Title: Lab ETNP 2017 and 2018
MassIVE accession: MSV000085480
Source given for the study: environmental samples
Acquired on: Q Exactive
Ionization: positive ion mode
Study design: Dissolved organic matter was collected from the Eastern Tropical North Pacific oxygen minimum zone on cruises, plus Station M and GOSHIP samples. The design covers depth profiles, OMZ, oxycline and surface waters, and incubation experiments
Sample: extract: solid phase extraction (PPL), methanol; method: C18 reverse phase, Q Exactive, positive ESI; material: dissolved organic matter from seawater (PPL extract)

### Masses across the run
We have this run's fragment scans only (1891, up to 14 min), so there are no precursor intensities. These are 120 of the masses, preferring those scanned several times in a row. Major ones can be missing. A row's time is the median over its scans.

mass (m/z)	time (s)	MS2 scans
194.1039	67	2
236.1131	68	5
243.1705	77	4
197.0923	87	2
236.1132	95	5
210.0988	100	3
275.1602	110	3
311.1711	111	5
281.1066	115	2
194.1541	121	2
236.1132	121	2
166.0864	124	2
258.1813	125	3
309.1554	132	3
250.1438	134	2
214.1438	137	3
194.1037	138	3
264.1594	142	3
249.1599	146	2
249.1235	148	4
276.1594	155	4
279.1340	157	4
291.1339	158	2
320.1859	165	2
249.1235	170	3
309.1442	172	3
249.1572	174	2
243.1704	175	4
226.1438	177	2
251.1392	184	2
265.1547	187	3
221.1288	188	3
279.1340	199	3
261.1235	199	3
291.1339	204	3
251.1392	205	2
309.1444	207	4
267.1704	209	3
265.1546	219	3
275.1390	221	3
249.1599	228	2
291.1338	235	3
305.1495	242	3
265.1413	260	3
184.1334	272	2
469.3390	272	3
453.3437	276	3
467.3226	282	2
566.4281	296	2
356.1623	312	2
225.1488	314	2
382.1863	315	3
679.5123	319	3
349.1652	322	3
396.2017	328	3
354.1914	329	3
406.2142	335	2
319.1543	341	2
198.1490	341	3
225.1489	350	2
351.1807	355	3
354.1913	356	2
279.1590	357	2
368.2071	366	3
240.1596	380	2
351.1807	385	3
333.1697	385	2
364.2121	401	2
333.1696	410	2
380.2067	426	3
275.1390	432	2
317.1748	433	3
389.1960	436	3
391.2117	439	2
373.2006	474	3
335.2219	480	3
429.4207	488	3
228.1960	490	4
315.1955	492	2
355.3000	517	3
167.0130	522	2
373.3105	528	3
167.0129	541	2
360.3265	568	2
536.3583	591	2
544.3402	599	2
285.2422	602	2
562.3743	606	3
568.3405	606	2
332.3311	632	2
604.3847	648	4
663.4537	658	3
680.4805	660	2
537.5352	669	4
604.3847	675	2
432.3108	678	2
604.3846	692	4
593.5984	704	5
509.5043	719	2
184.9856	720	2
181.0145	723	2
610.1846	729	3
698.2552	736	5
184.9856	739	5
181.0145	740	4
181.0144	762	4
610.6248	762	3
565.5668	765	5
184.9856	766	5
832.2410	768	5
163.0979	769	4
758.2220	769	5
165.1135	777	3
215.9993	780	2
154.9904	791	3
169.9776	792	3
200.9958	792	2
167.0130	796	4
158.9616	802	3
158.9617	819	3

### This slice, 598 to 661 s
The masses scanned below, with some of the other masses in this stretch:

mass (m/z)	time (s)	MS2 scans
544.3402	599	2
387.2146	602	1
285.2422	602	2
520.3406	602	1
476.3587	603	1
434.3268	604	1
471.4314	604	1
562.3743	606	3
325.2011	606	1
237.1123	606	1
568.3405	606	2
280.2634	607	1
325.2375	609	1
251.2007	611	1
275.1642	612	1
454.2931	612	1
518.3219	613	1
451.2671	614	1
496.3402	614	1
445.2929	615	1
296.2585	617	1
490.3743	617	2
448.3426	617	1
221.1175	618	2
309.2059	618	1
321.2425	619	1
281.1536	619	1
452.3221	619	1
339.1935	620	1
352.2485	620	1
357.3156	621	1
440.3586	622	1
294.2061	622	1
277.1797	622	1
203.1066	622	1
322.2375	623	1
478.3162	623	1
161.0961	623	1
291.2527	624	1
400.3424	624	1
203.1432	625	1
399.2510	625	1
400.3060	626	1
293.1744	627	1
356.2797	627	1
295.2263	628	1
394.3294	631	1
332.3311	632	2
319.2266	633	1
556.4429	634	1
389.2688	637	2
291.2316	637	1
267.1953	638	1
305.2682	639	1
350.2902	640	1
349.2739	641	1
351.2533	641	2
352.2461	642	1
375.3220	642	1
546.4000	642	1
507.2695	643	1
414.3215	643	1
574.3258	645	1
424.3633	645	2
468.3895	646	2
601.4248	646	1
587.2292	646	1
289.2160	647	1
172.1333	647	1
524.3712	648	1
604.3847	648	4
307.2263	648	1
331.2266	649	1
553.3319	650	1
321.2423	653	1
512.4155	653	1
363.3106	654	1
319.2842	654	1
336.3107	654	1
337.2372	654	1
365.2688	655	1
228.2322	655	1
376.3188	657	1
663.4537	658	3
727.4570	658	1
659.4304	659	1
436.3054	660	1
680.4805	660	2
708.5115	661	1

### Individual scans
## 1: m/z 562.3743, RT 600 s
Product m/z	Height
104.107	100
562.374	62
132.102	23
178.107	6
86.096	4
Tentatively LDGCC 22:6, CCC=CCC=CCC=CCC=CCC=CCC=CCCC(=O)OCC(O)COC(OCC[N+](C)(C)C)C(=O)[O-] or a related isomer (C32H51NO7, [M+H]+). (p = 0.66). Likely class: Glycerolipids.
Assigned peaks: m/z 86.096 C5H12N+; m/z 104.107 C5H14NO+; m/z 132.102 C6H14NO2+; m/z 178.107 C7H16NO4+; m/z 562.374 precursor

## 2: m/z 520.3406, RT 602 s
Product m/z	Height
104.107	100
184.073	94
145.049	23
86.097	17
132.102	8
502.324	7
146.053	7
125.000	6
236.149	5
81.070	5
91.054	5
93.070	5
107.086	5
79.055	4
lysophosphatidylcholine; LPC 18:2; C26H50NO7P; [M+H]+.
Assigned peaks: m/z 79.055 C6H7+; m/z 81.070 C6H9+; m/z 86.097 C5H12N+; m/z 91.054 C7H7+; m/z 93.070 C7H9+; m/z 104.107 C5H14NO+; m/z 107.086 C8H11+; m/z 125.000 C2H6O4P+; m/z 132.102 C6H14NO2+; m/z 145.049 C6H9O4+; m/z 184.073 C5H15NO4P+

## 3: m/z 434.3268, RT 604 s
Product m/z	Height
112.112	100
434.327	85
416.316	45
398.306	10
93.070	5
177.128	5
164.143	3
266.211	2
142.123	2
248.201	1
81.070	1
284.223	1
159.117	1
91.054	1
The ion is C26H44NO4+. (p = 1.00). Likely class: Steroids and steroid derivatives.
Assigned peaks: m/z 93.070 C7H9+; m/z 112.112 C7H14N+; m/z 177.128 C12H17O+; m/z 398.306 C26H40NO2+; m/z 416.316 C26H42NO3+; m/z 434.327 precursor

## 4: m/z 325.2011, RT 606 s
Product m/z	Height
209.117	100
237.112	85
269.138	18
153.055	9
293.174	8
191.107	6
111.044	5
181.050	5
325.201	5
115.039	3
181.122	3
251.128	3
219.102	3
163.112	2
Tentative composition C18H29O5+. (p = 0.84).
Assigned peaks: m/z 111.044 C6H7O2+; m/z 153.055 C8H9O3+; m/z 181.050 C9H9O4+; m/z 191.107 C12H15O2+; m/z 209.117 C12H17O3+; m/z 237.112 C13H17O4+; m/z 269.138 C14H21O5+; m/z 293.174 C17H25O4+; m/z 325.201 precursor

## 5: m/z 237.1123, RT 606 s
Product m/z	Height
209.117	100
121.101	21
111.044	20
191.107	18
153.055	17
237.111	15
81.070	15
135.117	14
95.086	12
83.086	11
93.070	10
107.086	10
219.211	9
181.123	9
The ion is C13H17O4+. (p = 0.99).
Assigned peaks: m/z 81.070 C6H9+; m/z 83.086 C6H11+; m/z 93.070 C7H9+; m/z 95.086 C7H11+; m/z 107.086 C8H11+; m/z 111.044 C6H7O2+; m/z 135.117 C10H15+; m/z 153.055 C8H9O3+; m/z 181.123 C11H17O2+; m/z 191.107 C12H15O2+; m/z 209.117 C12H17O3+; m/z 237.111 precursor

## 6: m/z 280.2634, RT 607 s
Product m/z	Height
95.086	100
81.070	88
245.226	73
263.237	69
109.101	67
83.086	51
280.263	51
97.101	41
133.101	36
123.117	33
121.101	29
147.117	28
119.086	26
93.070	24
The ion is C18H34NO+. (p = 0.99). Likely class: Fatty Acyls.
Assigned peaks: m/z 81.070 C6H9+; m/z 83.086 C6H11+; m/z 93.070 C7H9+; m/z 95.086 C7H11+; m/z 97.101 C7H13+; m/z 109.101 C8H13+; m/z 119.086 C9H11+; m/z 123.117 C9H15+; m/z 147.117 C11H15+; m/z 245.226 C18H29+; m/z 263.237 C18H31O+; m/z 280.263 precursor

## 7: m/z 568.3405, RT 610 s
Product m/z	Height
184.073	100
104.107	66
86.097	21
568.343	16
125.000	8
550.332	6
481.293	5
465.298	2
Level 3: LPC 22:6 | C30H50NO7P | [M+H]+.
Assigned peaks: m/z 86.097 C5H12N+; m/z 104.107 C5H14NO+; m/z 125.000 C2H6O4P+; m/z 184.073 C5H15NO4P+; m/z 568.343 precursor

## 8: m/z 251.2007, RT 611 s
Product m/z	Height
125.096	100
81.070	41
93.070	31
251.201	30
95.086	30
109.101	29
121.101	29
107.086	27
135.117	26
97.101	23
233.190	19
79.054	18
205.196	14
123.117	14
The ion is C16H27O2+. (p = 1.00).
Assigned peaks: m/z 79.054 C6H7+; m/z 81.070 C6H9+; m/z 93.070 C7H9+; m/z 95.086 C7H11+; m/z 97.101 C7H13+; m/z 107.086 C8H11+; m/z 109.101 C8H13+; m/z 123.117 C9H15+; m/z 125.096 C8H13O+; m/z 135.117 C10H15+; m/z 205.196 C15H25+; m/z 233.190 C16H25O+; m/z 251.201 precursor

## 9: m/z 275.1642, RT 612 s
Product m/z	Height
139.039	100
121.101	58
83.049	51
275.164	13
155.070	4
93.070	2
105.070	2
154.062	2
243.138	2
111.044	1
The ion is C17H23O3+. (p = 0.99).
Assigned peaks: m/z 83.049 C5H7O+; m/z 139.039 C7H7O3+; m/z 275.164 precursor

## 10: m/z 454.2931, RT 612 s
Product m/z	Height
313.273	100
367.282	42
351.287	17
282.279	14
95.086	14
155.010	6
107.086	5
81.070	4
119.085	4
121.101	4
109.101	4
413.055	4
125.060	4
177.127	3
Fragments are those of a lysophosphatidylethanolamine. Mass fits LPE 16:0, C21H44NO7P, as [M+H]+.
Assigned peaks: m/z 81.070 C6H9+; m/z 95.086 C7H11+; m/z 107.086 C8H11+; m/z 119.085 C9H11+; m/z 155.010 C3H8O5P+; m/z 282.279 C18H36NO+; m/z 313.273 C19H37O3+

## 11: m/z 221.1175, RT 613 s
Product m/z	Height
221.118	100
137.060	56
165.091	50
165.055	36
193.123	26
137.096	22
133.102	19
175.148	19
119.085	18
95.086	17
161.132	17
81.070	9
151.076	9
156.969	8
The ion is C13H17O3+. (p = 1.00).
Assigned peaks: m/z 81.070 C6H9+; m/z 95.086 C7H11+; m/z 119.085 C9H11+; m/z 137.060 C8H9O2+; m/z 137.096 C9H13O+; m/z 151.076 C9H11O2+; m/z 165.055 C9H9O3+; m/z 165.091 C10H13O2+; m/z 193.123 C12H17O2+; m/z 221.118 precursor

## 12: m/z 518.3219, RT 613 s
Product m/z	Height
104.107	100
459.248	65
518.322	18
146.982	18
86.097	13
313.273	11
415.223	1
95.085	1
[M+Na]+ of LPC 16:0, C24H50NO7P; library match, given at the level the spectrum supports. Branching and the place of the chain on the backbone are not determined. Compound class: lysophosphatidylcholine.
Assigned peaks: m/z 86.097 C5H12N+; m/z 95.085 C7H11+; m/z 104.107 C5H14NO+; m/z 146.982 C2H5NaO4P+; m/z 313.273 C19H37O3+; m/z 415.223 C19H37NaO6P+; m/z 459.248 C21H41NaO7P+; m/z 518.322 precursor

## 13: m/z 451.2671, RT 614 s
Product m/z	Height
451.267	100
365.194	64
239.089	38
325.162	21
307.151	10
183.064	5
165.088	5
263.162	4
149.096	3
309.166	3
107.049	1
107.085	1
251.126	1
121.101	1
Tentative composition C23H40NaO7+. (p = 0.67).
Assigned peaks: m/z 149.096 C10H13O+; m/z 165.088 C8H14NaO2+; m/z 183.064 C7H12NaO4+; m/z 239.089 C10H16NaO5+; m/z 263.162 C14H24NaO3+; m/z 307.151 C15H24NaO5+; m/z 325.162 C15H26NaO6+; m/z 365.194 C18H30NaO6+; m/z 451.267 precursor

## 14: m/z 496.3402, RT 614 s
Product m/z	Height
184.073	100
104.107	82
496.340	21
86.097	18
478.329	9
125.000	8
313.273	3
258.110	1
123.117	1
Appears at about the same time as scan 12, and together they fit one molecule, C24H50NO7P, as [M+Na]+ there and [M+H]+ here. LPC 16:0, C24H50NO7P, [M+H]+; lysophosphatidylcholine by its class-specific fragments.
Assigned peaks: m/z 86.097 C5H12N+; m/z 104.107 C5H14NO+; m/z 125.000 C2H6O4P+; m/z 184.073 C5H15NO4P+; m/z 478.329 C24H49NO6P+; m/z 496.340 precursor

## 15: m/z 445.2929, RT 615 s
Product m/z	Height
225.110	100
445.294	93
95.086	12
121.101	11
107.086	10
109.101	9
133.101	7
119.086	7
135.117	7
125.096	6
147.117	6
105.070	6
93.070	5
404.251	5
Tentative composition C25H42NaO5+. (p = 0.59).
Assigned peaks: m/z 93.070 C7H9+; m/z 95.086 C7H11+; m/z 105.070 C8H9+; m/z 107.086 C8H11+; m/z 109.101 C8H13+; m/z 119.086 C9H11+; m/z 125.096 C8H13O+; m/z 135.117 C10H15+; m/z 147.117 C11H15+; m/z 225.110 C10H18NaO4+; m/z 445.294 precursor

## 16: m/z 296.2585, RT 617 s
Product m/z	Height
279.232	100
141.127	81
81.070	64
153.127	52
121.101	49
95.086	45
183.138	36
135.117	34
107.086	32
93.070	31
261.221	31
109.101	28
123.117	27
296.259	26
The ion is C18H34NO2+. (p = 1.00).
Assigned peaks: m/z 81.070 C6H9+; m/z 93.070 C7H9+; m/z 95.086 C7H11+; m/z 107.086 C8H11+; m/z 109.101 C8H13+; m/z 123.117 C9H15+; m/z 135.117 C10H15+; m/z 141.127 C9H17O+; m/z 153.127 C10H17O+; m/z 183.138 C11H19O2+; m/z 261.221 C18H29O+; m/z 279.232 C18H31O2+; m/z 296.259 precursor

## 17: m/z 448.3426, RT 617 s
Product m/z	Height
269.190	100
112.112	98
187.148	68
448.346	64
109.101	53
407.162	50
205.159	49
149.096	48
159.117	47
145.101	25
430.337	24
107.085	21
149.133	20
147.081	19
The ion is C27H46NO4+. (p = 1.00).
Assigned peaks: m/z 107.085 C8H11+; m/z 109.101 C8H13+; m/z 112.112 C7H14N+; m/z 145.101 C11H13+; m/z 147.081 C10H11O+; m/z 149.096 C10H13O+; m/z 149.133 C11H17+; m/z 159.117 C12H15+; m/z 187.148 C14H19+; m/z 205.159 C14H21O+; m/z 448.346 precursor

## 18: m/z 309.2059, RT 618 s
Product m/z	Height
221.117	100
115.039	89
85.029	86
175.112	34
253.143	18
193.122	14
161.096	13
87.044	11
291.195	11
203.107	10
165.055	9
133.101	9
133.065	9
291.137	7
The ion is C18H29O4+. (p = 0.97).
Assigned peaks: m/z 85.029 C4H5O2+; m/z 87.044 C4H7O2+; m/z 115.039 C5H7O3+; m/z 133.065 C9H9O+; m/z 161.096 C11H13O+; m/z 165.055 C9H9O3+; m/z 175.112 C12H15O+; m/z 193.122 C12H17O2+; m/z 221.117 C13H17O3+; m/z 253.143 C14H21O4+; m/z 291.195 C18H27O3+

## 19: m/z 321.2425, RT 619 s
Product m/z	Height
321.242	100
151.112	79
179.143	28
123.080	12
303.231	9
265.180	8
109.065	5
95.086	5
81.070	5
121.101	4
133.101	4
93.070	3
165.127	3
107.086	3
The ion is C20H33O3+. (p = 1.00).
Assigned peaks: m/z 81.070 C6H9+; m/z 93.070 C7H9+; m/z 95.086 C7H11+; m/z 109.065 C7H9O+; m/z 123.080 C8H11O+; m/z 151.112 C10H15O+; m/z 179.143 C12H19O+; m/z 265.180 C16H25O3+; m/z 303.231 C20H31O2+; m/z 321.242 precursor

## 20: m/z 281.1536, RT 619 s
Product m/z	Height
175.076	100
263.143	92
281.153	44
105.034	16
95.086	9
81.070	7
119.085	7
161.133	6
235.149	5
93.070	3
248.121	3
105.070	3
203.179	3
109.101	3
Ion C19H21O2+, likely [M+H]+ of C19H20O2; structure open. (p = 0.84).
Assigned peaks: m/z 81.070 C6H9+; m/z 95.086 C7H11+; m/z 105.034 C7H5O+; m/z 119.085 C9H11+; m/z 161.133 C12H17+; m/z 175.076 C11H11O2+; m/z 235.149 C18H19+; m/z 263.143 C19H19O+; m/z 281.153 precursor

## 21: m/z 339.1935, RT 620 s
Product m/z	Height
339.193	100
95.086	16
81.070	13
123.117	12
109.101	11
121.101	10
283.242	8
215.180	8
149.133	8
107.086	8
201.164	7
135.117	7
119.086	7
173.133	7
Tentative composition C20H28NaO3+. (p = 0.66).
Assigned peaks: m/z 81.070 C6H9+; m/z 95.086 C7H11+; m/z 107.086 C8H11+; m/z 109.101 C8H13+; m/z 119.086 C9H11+; m/z 123.117 C9H15+; m/z 135.117 C10H15+; m/z 149.133 C11H17+; m/z 173.133 C13H17+; m/z 201.164 C15H21+; m/z 215.180 C16H23+; m/z 339.193 precursor

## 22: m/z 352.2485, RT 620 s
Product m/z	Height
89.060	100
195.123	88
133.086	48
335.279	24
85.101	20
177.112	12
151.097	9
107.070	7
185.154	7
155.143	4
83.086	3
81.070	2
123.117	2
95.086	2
Ion C20H34NO4+, likely [M+NH4]+ of C20H30O4; structure open. (p = 0.96).
Assigned peaks: m/z 85.101 C6H13+; m/z 107.070 C4H11O3+; m/z 151.097 C6H15O4+; m/z 185.154 C11H21O2+

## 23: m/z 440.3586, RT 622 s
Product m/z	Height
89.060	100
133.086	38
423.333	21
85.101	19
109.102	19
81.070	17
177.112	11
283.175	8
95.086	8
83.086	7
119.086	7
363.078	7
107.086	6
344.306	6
Ion C22H50NO7+, likely [M+NH4]+ of C22H46O7; structure open. (p = 0.92). Likely class: Organooxygen compounds.
Structure candidates for C22H46O7 [M+NH4]+, most likely first: CCCCCCCCCCOCCOCCOCCOCCOCCOCCO 0.45; CC(C)CCCCCCCOCCOCCOCCOCCOCCOCCO 0.06; other 0.49
Assigned peaks: m/z 81.070 C6H9+; m/z 83.086 C6H11+; m/z 85.101 C6H13+; m/z 89.060 C4H9O2+; m/z 95.086 C7H11+; m/z 107.086 C8H11+; m/z 109.102 C8H13+; m/z 119.086 C9H11+; m/z 177.112 C8H17O4+; m/z 283.175 C12H27O7+; m/z 423.333 C22H47O7+

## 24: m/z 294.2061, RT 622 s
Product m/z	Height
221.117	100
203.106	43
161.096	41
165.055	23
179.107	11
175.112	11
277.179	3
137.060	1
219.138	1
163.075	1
The ion is C17H28NO3+. (p = 1.00). Likely class: Benzene and substituted derivatives.
Assigned peaks: m/z 161.096 C11H13O+; m/z 165.055 C9H9O3+; m/z 175.112 C12H15O+; m/z 179.107 C11H15O2+; m/z 221.117 C13H17O3+

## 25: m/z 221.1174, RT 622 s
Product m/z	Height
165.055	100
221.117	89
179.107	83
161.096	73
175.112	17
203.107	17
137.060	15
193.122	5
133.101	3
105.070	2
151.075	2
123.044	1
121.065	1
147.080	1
The ion is C13H17O3+. (p = 1.00).
Assigned peaks: m/z 137.060 C8H9O2+; m/z 161.096 C11H13O+; m/z 165.055 C9H9O3+; m/z 175.112 C12H15O+; m/z 179.107 C11H15O2+; m/z 193.122 C12H17O2+; m/z 203.107 C13H15O2+; m/z 221.117 precursor

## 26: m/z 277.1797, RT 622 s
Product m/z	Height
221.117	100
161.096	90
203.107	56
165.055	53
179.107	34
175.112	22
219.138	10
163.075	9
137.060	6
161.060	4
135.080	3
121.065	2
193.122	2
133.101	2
The ion is C17H25O3+. (p = 1.00).
Assigned peaks: m/z 137.060 C8H9O2+; m/z 161.096 C11H13O+; m/z 163.075 C10H11O2+; m/z 165.055 C9H9O3+; m/z 175.112 C12H15O+; m/z 179.107 C11H15O2+; m/z 203.107 C13H15O2+; m/z 219.138 C14H19O2+; m/z 221.117 C13H17O3+

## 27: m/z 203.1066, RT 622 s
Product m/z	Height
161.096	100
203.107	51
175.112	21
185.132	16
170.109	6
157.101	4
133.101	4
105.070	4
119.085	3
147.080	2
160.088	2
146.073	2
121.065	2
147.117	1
The ion is C13H15O2+. (p = 1.00).
Assigned peaks: m/z 157.101 C12H13+; m/z 161.096 C11H13O+; m/z 175.112 C12H15O+; m/z 203.107 precursor

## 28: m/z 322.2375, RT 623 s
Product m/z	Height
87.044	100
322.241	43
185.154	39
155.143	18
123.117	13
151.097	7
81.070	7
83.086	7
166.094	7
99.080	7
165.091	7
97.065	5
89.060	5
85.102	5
The ion is C19H32NO3+. (p = 0.90).
Assigned peaks: m/z 81.070 C6H9+; m/z 83.086 C6H11+; m/z 85.102 C6H13+; m/z 87.044 C4H7O2+; m/z 97.065 C6H9O+; m/z 99.080 C6H11O+; m/z 123.117 C9H15+; m/z 155.143 C10H19O+; m/z 165.091 C10H13O2+; m/z 185.154 C11H21O2+; m/z 322.241 precursor

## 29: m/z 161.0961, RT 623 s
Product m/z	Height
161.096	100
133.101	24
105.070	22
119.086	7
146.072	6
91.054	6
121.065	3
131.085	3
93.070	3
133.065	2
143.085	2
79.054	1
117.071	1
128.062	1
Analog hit: 4-Phenyl-3-buten-2-one | CC(=O)C=Cc1ccccc1 | [M+H]+ | delta +14.0157 | +CH2. Likely C11H12O, observed as [M+H]+. Suggests one more CH2 (methylated form or homolog). The link is tentative.
Assigned peaks: m/z 79.054 C6H7+; m/z 91.054 C7H7+; m/z 93.070 C7H9+; m/z 105.070 C8H9+; m/z 117.071 C9H9+; m/z 119.086 C9H11+; m/z 121.065 C8H9O+; m/z 131.085 C10H11+; m/z 143.085 C11H11+; m/z 146.072 C10H10O+•; m/z 161.096 precursor

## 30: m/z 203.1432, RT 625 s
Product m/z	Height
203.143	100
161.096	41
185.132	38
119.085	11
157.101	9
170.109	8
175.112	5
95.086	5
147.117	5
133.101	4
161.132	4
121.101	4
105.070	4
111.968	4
The ion is C14H19O+. (p = 1.00).
Assigned peaks: m/z 95.086 C7H11+; m/z 105.070 C8H9+; m/z 119.085 C9H11+; m/z 147.117 C11H15+; m/z 157.101 C12H13+; m/z 161.096 C11H13O+; m/z 161.132 C12H17+; m/z 170.109 C13H14+•; m/z 175.112 C12H15O+; m/z 185.132 C14H17+; m/z 203.143 precursor

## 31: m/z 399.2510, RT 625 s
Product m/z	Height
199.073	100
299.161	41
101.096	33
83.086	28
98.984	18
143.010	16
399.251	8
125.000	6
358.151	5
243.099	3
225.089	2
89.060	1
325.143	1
Putatively Tri(butoxyethyl)phosphate (C18H39O7P, [M+H]+): O(CCCC)CCOP(=O)(OCCOCCCC)OCCOCCCC Isomers are not excluded. Compound class: Organic acids and derivatives > Organic phosphoric acids and derivatives.
Assigned peaks: m/z 83.086 C6H11+; m/z 98.984 H4O4P+; m/z 101.096 C6H13O+ from *CCOCCCC; m/z 125.000 C2H6O4P+; m/z 143.010 C2H8O5P+; m/z 199.073 C6H16O5P+; m/z 225.089 C8H18O5P+; m/z 243.099 C8H20O6P+; m/z 299.161 C12H28O6P+ from *OP(=O)(OCCOCCCC)OCCOCCCC; m/z 399.251 precursor

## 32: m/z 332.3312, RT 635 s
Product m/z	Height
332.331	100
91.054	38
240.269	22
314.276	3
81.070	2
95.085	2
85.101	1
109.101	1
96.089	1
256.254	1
The ion is C23H42N+. (p = 1.00). Likely class: Benzene and substituted derivatives.
Assigned peaks: m/z 81.070 C6H9+; m/z 91.054 C7H7+; m/z 95.085 C7H11+; m/z 240.269 C16H34N+; m/z 332.331 precursor

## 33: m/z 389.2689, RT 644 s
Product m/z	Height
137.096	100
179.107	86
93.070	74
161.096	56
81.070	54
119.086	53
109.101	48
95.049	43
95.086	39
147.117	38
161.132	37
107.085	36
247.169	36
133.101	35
The ion is C24H37O4+. (p = 1.00).
Assigned peaks: m/z 81.070 C6H9+; m/z 93.070 C7H9+; m/z 95.049 C6H7O+; m/z 95.086 C7H11+; m/z 107.085 C8H11+; m/z 109.101 C8H13+; m/z 119.086 C9H11+; m/z 137.096 C9H13O+; m/z 147.117 C11H15+; m/z 161.096 C11H13O+; m/z 161.132 C12H17+; m/z 179.107 C11H15O2+; m/z 247.169 C16H23O2+

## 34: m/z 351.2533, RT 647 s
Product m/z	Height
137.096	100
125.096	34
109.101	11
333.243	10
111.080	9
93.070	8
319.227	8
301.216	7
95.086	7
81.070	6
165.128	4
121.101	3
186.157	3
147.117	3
The ion is C21H35O4+. (p = 1.00).
Assigned peaks: m/z 81.070 C6H9+; m/z 93.070 C7H9+; m/z 95.086 C7H11+; m/z 109.101 C8H13+; m/z 111.080 C7H11O+; m/z 125.096 C8H13O+; m/z 137.096 C9H13O+; m/z 165.128 C11H17O+; m/z 301.216 C20H29O2+; m/z 319.227 C20H31O3+; m/z 333.243 C21H33O3+

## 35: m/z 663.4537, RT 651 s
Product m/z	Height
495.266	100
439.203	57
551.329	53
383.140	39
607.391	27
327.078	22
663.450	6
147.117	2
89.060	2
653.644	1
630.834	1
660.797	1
[M+H]+, C42H63O4P, CC(C)(C)c1ccc(OP(=O)(Oc2ccc(C(C)(C)C)cc2C(C)(C)C)Oc2ccc(C(C)(C)C)cc2C(C)(C)C)c(C(C)(C)C)c1, Tris(2,4-di-tert-butylphenyl)phosphate [level 2]. Belongs to Organic acids and derivatives > Organic phosphoric acids and derivatives.
Assigned peaks: m/z 383.140 C22H24O4P+; m/z 439.203 C26H32O4P+; m/z 495.266 C30H40O4P+; m/z 551.329 C34H48O4P+; m/z 607.391 C38H56O4P+; m/z 663.450 precursor

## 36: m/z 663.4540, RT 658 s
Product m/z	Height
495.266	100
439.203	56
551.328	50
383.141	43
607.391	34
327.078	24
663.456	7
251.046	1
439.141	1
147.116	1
Tris(2,4-di-tert-butylphenyl)phosphate, C42H63O4P, [M+H]+, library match (level 2). SMILES CC(C)(C)c1ccc(OP(=O)(Oc2ccc(C(C)(C)C)cc2C(C)(C)C)Oc2ccc(C(C)(C)C)cc2C(C)(C)C)c(C(C)(C)C)c1. Class: Organic acids and derivatives > Organic phosphoric acids and derivatives.
Assigned peaks: m/z 383.141 C22H24O4P+; m/z 439.203 C26H32O4P+; m/z 495.266 C30H40O4P+; m/z 551.328 C34H48O4P+; m/z 607.391 C38H56O4P+; m/z 663.456 precursor

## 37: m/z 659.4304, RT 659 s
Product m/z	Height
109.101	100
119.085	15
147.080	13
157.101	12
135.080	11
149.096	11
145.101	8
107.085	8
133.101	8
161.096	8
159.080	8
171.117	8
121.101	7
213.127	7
Level 2: Fucoxanthin | C42H58O6 | [M+H]+ | CC(=O)OC1CC(C)(C)C(=C=CC(C)=CC=CC(C)=CC=CC=C(C)C=CC=C(C)C(=O)CC23OC2(C)CC(O)CC3(C)C)C(C)(O)C1. Compound class: Lipids and lipid-like molecules > Prenol lipids.
Assigned peaks: m/z 107.085 C8H11+; m/z 109.101 C8H13+; m/z 119.085 C9H11+; m/z 135.080 C9H11O+; m/z 145.101 C11H13+; m/z 147.080 C10H11O+; m/z 149.096 C10H13O+; m/z 157.101 C12H13+; m/z 159.080 C11H11O+; m/z 161.096 C11H13O+; m/z 171.117 C13H15+; m/z 213.127 C15H17O+

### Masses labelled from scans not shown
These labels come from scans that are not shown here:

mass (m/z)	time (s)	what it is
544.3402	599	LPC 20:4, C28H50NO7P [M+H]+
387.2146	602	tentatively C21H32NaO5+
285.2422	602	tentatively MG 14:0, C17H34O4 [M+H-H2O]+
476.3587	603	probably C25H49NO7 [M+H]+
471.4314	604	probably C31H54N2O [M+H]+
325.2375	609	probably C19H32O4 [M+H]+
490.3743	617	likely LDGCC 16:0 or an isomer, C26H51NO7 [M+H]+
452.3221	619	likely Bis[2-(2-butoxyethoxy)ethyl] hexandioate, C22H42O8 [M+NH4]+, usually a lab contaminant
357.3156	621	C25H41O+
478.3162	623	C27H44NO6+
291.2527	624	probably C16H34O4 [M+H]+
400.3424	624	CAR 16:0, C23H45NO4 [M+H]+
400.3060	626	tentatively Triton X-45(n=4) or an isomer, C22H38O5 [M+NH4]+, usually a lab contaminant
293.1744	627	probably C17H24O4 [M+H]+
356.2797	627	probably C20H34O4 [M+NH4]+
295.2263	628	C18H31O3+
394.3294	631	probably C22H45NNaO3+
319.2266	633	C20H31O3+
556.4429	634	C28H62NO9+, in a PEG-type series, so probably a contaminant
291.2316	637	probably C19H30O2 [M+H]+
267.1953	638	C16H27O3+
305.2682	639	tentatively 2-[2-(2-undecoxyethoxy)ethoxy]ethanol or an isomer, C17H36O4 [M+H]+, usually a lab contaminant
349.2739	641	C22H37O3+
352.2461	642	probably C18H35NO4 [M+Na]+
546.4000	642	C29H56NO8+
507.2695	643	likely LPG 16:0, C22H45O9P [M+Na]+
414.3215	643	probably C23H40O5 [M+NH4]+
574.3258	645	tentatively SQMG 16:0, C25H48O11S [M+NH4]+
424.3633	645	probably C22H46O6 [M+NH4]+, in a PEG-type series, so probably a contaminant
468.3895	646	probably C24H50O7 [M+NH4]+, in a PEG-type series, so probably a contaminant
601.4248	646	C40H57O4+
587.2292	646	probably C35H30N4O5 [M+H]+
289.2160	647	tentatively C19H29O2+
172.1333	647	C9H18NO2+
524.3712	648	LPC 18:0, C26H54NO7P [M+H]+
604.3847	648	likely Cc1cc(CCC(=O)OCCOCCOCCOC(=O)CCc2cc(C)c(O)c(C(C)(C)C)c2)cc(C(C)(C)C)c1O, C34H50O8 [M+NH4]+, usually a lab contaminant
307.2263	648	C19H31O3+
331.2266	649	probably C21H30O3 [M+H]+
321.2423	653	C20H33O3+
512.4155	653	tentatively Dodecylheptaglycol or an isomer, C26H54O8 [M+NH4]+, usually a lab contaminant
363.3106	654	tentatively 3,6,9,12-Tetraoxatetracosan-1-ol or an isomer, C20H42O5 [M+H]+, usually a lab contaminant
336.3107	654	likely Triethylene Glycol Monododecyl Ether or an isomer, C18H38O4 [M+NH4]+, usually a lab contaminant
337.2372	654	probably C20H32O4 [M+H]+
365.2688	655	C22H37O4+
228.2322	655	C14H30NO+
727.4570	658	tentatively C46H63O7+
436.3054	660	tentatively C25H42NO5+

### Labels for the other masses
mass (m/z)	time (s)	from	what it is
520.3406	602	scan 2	LPC 18:2, C26H50NO7P [M+H]+
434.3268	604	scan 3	C26H44NO4+
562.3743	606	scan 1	tentatively LDGCC 22:6 or an isomer, C32H51NO7 [M+H]+
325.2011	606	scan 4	tentatively C18H29O5+
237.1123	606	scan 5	C13H17O4+
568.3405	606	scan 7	LPC 22:6, C30H50NO7P [M+H]+
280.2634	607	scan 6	C18H34NO+
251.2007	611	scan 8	C16H27O2+
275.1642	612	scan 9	C17H23O3+
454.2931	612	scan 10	LPE 16:0, C21H44NO7P [M+H]+
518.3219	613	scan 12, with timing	probably [M+Na]+ of the molecule that gives 496.3402 (LPC 16:0)
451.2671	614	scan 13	tentatively C23H40NaO7+
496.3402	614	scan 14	LPC 16:0, C24H50NO7P [M+H]+
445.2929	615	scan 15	tentatively C25H42NaO5+
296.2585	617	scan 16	C18H34NO2+
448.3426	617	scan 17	C27H46NO4+
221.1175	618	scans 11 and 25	C13H17O3+
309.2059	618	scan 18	C18H29O4+
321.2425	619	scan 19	C20H33O3+
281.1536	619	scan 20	probably C19H20O2 [M+H]+
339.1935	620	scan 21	tentatively C20H28NaO3+
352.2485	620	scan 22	probably C20H30O4 [M+NH4]+
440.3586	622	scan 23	probably C22H46O7 [M+NH4]+
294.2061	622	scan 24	C17H28NO3+
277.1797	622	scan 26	C17H25O3+
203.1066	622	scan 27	C13H15O2+
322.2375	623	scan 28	C19H32NO3+
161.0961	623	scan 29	probably C11H12O [M+H]+
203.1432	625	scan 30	C14H19O+
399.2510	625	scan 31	putatively Tri(butoxyethyl)phosphate, C18H39O7P [M+H]+, usually a lab contaminant
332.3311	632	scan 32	C23H42N+
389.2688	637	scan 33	C24H37O4+
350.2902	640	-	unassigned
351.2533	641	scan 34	C21H35O4+
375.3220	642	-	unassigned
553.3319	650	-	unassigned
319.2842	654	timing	probably [M+H]+ of the molecule that gives 336.3107 (likely Triethylene Glycol Monododecyl Ether or an isomer), usually a lab contaminant
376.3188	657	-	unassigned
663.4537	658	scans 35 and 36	putatively Tris(2,4-di-tert-butylphenyl)phosphate, C42H63O4P [M+H]+, usually a lab contaminant
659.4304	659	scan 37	putatively Fucoxanthin, C42H58O6 [M+H]+
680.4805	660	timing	probably [M+NH4]+ of the molecule that gives 663.4537 (putatively Tris(2,4-di-tert-butylphenyl)phosphate), usually a lab contaminant
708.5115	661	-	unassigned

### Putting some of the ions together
- At 614 s, 2 masses probably come from one molecule, LPC 16:0 (C24H50NO7P): 496.3402 [M+H]+ and 518.3219 [M+Na]+.
- At 654 s, 2 masses probably come from one molecule, likely Triethylene Glycol Monododecyl Ether or an isomer (C18H38O4), usually a lab contaminant: 336.3107 [M+NH4]+ and 319.2842 [M+H]+.
- At 658 s, 2 masses probably come from one molecule, putatively Tris(2,4-di-tert-butylphenyl)phosphate (C42H63O4P), usually a lab contaminant: 663.4537 [M+H]+ and 680.4805 [M+NH4]+.